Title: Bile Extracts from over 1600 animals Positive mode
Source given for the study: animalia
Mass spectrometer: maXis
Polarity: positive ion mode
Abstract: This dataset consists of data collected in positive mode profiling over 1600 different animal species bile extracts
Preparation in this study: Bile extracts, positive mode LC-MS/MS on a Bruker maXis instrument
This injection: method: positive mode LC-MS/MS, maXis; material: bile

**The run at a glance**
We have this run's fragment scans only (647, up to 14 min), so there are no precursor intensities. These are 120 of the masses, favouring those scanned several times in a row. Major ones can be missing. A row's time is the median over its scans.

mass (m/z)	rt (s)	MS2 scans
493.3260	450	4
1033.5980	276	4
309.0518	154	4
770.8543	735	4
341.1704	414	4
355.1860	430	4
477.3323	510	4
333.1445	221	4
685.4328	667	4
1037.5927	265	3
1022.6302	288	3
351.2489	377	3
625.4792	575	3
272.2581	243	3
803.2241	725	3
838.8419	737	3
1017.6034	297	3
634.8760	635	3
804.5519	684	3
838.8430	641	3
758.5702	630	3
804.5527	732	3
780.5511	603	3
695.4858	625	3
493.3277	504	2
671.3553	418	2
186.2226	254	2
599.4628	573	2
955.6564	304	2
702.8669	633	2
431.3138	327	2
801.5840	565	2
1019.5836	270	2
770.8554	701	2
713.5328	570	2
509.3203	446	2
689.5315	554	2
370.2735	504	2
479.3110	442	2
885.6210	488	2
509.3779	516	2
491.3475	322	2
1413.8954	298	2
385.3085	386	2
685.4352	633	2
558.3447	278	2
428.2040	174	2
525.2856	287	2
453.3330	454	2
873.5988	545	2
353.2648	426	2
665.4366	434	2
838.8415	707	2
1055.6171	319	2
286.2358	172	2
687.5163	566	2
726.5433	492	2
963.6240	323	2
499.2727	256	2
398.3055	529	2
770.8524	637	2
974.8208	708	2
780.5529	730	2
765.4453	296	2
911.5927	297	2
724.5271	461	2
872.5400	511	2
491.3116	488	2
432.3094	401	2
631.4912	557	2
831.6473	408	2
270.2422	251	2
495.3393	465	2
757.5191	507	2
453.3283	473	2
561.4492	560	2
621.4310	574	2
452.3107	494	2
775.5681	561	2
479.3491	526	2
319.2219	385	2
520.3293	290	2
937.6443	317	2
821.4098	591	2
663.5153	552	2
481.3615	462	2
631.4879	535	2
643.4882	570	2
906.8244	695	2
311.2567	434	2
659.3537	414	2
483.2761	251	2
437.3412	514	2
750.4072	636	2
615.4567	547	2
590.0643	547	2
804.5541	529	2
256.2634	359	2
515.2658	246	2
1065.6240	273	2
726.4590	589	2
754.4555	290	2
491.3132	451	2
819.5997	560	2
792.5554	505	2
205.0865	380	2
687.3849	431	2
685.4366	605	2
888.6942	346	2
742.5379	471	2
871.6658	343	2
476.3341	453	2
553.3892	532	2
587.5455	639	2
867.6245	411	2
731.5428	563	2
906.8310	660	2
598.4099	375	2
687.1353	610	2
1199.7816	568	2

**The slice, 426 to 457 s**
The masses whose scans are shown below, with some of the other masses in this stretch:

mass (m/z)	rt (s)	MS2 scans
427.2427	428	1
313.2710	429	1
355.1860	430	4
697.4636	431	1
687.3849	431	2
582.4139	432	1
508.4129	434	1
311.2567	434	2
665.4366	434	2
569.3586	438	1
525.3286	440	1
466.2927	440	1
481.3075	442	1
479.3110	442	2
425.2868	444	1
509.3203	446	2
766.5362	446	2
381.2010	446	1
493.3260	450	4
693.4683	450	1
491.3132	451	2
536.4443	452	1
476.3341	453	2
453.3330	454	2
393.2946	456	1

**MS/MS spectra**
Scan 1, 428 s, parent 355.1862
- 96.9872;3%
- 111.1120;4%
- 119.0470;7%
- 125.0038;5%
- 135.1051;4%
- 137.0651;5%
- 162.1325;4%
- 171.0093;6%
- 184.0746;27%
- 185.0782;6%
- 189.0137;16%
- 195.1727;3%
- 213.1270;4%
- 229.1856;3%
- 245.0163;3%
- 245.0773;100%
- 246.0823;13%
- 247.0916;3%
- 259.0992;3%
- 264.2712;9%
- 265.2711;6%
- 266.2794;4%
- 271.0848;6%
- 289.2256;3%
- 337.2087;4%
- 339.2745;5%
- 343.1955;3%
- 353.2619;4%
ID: Likely formula C20H28O4 ([M+Na]+, ion C20H28NaO4+). (p = 0.88) Class: Benzene and substituted derivatives. A better scan would help confirm this.

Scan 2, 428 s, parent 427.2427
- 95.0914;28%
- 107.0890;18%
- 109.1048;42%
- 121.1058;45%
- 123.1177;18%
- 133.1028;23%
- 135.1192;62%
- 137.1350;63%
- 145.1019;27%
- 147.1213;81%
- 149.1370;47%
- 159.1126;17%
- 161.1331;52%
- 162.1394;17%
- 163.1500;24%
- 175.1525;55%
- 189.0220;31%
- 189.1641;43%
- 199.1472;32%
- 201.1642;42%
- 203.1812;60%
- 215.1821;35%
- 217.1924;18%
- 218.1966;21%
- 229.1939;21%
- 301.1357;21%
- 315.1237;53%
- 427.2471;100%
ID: Tentative composition C24H36NaO5+. A better scan would help confirm this. Much of the strong signal is not assigned to this ion.

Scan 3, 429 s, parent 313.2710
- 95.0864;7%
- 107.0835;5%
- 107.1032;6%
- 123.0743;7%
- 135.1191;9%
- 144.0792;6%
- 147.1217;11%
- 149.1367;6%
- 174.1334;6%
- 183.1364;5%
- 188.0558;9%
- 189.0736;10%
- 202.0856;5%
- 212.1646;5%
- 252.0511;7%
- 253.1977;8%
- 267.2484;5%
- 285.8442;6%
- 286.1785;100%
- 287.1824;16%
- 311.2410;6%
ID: Tentative composition C19H37O3+. A better scan would help confirm this. Much of the strong signal is not assigned to this ion.

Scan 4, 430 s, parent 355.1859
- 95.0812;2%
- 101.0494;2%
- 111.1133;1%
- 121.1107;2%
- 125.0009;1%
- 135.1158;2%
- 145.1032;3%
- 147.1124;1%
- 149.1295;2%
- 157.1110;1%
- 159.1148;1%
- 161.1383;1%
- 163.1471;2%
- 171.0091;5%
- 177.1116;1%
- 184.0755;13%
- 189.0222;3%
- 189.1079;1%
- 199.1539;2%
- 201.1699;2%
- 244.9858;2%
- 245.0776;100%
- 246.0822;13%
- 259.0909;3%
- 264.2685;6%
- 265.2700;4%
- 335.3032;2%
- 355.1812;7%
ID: Likely formula C20H28O4 ([M+Na]+, ion C20H28NaO4+). (p = 0.91) Class: Benzene and substituted derivatives.

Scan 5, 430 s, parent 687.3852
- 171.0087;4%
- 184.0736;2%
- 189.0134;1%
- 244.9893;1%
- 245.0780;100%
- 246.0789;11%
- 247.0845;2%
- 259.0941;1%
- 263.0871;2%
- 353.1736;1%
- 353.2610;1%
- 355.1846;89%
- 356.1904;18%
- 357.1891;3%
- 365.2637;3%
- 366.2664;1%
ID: Appears at about the same time as scan 1, and the two masses fit one molecule, C20H28O4, as [M+Na]+ there and [2M+Na]+ here. The ion is then C40H56NaO8+.

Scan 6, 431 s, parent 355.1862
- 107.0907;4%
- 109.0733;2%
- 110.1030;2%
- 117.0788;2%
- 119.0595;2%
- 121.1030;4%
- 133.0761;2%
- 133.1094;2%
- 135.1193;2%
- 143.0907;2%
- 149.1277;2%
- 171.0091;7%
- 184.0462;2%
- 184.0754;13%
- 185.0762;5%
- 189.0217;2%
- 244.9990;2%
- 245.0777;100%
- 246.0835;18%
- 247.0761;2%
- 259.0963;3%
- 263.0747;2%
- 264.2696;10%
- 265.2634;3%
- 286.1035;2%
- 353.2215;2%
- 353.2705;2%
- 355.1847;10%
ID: Likely formula C20H28O4 ([M+Na]+, ion C20H28NaO4+). (p = 0.91) Class: Benzene and substituted derivatives.

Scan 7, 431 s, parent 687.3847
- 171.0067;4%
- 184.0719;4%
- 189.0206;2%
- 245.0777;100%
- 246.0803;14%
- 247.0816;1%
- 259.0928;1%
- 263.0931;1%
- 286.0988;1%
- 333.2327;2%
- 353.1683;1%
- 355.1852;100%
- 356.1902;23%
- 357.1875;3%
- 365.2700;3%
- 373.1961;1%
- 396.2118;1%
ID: Elutes with scan 1, and together they fit one molecule, C20H28O4, as [M+Na]+ there and [2M+Na]+ here. So this ion is probably C40H56NaO8+.

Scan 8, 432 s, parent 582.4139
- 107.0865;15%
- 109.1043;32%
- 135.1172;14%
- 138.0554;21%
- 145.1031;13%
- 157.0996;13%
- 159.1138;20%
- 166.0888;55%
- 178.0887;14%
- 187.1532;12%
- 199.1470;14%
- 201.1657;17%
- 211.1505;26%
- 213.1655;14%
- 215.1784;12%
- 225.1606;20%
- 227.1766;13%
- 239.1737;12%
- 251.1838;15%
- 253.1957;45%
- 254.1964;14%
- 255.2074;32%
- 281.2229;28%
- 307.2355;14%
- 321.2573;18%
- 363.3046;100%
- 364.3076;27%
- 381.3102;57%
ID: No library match. No confident formula. Fragments with one fitting formula: 135.1172 C10H15+, 107.0865 C8H11+.

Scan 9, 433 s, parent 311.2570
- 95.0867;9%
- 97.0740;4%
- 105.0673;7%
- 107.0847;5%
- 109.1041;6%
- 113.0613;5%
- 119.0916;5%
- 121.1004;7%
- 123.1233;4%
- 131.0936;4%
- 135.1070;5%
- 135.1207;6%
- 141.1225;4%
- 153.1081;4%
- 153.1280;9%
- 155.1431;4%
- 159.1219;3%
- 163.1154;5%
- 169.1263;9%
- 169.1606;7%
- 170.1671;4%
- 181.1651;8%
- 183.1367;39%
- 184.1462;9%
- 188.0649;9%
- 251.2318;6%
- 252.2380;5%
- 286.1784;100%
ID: Tentative composition C19H35O3+. Much of the strong signal is not assigned to this ion.

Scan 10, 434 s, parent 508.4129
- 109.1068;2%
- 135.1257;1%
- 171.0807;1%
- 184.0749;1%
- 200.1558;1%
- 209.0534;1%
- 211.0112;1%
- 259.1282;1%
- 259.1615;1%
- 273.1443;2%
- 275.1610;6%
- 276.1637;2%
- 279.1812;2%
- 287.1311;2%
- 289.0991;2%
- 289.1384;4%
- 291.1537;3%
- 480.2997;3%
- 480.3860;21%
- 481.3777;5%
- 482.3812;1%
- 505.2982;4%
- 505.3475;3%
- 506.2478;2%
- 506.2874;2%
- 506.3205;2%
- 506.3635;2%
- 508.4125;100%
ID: Ion formula C27H59NO5P+; adduct and structure open. A better scan would help confirm this.

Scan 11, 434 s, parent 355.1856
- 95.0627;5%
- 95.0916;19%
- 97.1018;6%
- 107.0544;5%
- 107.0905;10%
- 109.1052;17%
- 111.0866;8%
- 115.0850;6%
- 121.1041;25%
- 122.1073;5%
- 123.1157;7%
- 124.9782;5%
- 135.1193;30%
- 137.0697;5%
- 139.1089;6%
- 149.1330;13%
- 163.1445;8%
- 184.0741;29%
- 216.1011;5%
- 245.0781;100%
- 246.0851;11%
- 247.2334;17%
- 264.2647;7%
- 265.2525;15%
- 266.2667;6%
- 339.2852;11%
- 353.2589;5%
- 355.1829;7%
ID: Likely formula C20H28O4 ([M+Na]+, ion C20H28NaO4+). (p = 0.88) Class: Benzene and substituted derivatives. A better scan would help confirm this.

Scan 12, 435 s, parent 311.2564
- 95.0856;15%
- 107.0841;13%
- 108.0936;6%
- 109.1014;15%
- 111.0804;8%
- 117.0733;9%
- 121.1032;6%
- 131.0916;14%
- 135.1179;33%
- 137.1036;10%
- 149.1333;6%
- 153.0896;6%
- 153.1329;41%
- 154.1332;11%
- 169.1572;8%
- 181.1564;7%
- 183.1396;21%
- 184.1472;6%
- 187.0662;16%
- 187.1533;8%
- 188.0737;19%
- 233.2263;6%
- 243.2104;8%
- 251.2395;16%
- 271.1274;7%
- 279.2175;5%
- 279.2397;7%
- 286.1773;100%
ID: Ion formula C19H35O3+; adduct and structure open. A better scan would help confirm this. Much of the strong signal is not assigned to this ion.

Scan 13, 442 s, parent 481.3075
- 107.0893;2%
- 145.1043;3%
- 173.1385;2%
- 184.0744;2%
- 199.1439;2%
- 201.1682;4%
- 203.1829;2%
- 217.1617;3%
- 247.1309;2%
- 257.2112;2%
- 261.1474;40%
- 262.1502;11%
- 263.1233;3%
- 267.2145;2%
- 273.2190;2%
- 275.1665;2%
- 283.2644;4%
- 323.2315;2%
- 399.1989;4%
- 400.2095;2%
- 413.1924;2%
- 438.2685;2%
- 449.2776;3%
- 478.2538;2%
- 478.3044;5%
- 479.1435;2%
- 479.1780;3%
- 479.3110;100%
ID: Tentative composition C29H46KO3+. Another ion of the same compound would help confirm this.

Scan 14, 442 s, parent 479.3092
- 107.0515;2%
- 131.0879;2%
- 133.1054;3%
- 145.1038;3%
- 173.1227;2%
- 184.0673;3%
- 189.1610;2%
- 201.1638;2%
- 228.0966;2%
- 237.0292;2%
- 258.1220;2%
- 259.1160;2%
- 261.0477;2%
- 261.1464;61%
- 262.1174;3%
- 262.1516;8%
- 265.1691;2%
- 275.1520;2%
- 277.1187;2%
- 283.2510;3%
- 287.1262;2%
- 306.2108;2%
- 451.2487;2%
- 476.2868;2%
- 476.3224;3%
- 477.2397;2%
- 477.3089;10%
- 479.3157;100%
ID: Tentative composition C29H44NaO4+. Another ion of the same compound would help confirm this. (p = 0.82)

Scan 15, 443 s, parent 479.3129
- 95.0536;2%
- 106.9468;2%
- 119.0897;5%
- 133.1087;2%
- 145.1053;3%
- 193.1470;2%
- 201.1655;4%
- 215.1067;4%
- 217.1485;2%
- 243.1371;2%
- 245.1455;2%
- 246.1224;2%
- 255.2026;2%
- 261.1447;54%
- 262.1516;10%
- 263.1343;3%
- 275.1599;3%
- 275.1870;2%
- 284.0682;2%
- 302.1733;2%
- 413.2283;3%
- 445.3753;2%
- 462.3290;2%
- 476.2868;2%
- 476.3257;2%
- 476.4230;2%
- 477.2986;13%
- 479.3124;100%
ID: Ion formula C24H48O7P+; adduct and structure open. Another ion of the same compound would help confirm this.

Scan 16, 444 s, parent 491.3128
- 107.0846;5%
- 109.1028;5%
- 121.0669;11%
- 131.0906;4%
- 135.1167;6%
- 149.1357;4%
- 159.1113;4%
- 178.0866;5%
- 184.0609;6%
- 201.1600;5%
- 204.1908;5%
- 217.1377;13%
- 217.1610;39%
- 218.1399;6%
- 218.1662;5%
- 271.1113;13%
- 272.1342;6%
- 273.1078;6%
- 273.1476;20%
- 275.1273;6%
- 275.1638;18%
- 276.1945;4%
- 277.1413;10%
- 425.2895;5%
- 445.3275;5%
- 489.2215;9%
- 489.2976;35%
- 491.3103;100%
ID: Tentative composition C30H44NaO4+. Another ion of the same compound would help confirm this.

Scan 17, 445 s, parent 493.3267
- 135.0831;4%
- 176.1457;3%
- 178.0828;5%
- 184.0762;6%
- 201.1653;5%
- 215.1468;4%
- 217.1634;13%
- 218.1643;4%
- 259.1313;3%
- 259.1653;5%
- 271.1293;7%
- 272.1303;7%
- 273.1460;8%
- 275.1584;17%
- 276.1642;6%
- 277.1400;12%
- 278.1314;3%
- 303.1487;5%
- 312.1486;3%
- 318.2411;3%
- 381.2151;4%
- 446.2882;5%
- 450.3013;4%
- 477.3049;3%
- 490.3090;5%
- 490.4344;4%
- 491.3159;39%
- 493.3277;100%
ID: Ion formula C30H46NaO4+; adduct and structure open. Another ion of the same compound would help confirm this.

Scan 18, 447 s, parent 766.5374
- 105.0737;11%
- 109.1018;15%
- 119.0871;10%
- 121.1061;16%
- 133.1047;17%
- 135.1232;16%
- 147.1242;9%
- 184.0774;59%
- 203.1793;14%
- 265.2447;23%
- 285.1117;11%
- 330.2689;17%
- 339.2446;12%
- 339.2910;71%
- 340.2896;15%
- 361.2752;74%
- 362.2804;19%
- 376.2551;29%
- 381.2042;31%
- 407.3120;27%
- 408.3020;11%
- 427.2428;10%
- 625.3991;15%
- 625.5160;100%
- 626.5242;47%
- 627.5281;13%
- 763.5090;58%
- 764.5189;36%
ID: Ion formula C43H77NO8P+; adduct and structure open. (p = 0.97) Class: Glycerophospholipids.

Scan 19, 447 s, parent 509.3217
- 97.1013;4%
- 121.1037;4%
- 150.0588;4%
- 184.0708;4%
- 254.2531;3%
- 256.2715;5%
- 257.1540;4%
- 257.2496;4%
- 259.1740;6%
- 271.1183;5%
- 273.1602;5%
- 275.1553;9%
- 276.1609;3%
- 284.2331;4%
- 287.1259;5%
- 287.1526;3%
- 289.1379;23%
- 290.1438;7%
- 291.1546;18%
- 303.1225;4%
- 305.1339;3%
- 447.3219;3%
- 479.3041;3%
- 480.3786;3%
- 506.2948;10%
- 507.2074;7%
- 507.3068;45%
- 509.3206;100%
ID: Tentative composition C30H46NaO5+. Another ion of the same compound would help confirm this.

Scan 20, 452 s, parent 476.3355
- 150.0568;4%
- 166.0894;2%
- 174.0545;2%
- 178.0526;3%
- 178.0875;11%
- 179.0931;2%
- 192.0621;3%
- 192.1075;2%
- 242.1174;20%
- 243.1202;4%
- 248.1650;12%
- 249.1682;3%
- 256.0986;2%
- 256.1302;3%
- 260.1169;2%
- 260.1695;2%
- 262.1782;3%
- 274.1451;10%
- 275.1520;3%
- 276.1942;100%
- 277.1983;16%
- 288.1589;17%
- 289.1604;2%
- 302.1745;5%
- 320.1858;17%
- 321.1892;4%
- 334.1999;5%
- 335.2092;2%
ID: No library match. Tentative formulas, best first: C28H46NO5+, score 0.63.

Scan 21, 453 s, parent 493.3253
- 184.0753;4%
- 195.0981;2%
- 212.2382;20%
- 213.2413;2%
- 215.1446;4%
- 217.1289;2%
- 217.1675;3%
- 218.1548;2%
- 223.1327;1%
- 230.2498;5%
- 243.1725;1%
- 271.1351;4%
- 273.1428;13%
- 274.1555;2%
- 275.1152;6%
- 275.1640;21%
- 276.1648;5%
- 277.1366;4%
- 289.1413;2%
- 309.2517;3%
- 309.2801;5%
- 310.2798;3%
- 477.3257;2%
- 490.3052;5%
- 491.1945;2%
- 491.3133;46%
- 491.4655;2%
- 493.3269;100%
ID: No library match. Tentative formulas, best first: C27H45N2O6+, score 0.17.

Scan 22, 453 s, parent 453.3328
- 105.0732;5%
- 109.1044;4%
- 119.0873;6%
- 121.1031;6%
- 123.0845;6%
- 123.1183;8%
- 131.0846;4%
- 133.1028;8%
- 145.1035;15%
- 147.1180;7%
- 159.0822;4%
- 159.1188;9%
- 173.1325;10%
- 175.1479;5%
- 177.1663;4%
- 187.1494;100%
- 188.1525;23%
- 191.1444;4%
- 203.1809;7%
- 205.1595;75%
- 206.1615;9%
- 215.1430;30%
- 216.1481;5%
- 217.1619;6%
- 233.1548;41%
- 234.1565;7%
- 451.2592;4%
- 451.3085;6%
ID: Ion formula C30H45O3+; adduct and structure open. A better scan would help confirm this. (p = 0.93)

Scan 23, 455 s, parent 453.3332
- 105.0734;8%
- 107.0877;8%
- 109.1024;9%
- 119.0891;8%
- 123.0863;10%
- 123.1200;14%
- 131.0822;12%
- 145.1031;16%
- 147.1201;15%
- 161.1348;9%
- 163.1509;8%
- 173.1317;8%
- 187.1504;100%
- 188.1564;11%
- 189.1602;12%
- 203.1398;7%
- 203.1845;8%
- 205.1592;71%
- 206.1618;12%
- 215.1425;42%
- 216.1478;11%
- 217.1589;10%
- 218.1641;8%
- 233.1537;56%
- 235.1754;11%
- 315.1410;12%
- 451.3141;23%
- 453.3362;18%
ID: Tentative composition C30H45O3+. A better scan would help confirm this. Much of the strong signal is not assigned to this ion.

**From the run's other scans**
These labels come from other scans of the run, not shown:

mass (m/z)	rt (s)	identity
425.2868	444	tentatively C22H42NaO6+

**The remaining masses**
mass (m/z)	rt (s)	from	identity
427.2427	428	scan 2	tentatively C24H36NaO5+ (the spectrum may be mixed)
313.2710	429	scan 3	tentatively C19H37O3+ (the spectrum may be mixed)
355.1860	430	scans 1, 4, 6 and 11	probably C20H28O4 [M+Na]+
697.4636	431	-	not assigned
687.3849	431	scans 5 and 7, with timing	probably [2M+Na]+ of the molecule that gives 355.1860 (C20H28O4)
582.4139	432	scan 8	not assigned
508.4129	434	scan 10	probably C27H59NO5P+
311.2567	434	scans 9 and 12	tentatively C19H35O3+ (the spectrum may be mixed)
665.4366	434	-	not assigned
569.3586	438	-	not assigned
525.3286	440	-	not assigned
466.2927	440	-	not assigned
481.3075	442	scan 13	tentatively C29H46KO3+
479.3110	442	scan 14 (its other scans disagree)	tentatively C29H44NaO4+
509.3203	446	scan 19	tentatively C30H46NaO5+
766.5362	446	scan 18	C43H77NO8P+
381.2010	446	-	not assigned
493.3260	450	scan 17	probably C30H46NaO4+
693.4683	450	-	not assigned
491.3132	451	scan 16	tentatively C30H44NaO4+
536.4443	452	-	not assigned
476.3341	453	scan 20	not assigned
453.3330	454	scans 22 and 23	probably C30H45O3+
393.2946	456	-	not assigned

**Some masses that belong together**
- At 430 s, 2 masses probably come from one molecule, C20H28O4: 355.1860 [M+Na]+ and 687.3849 [2M+Na]+.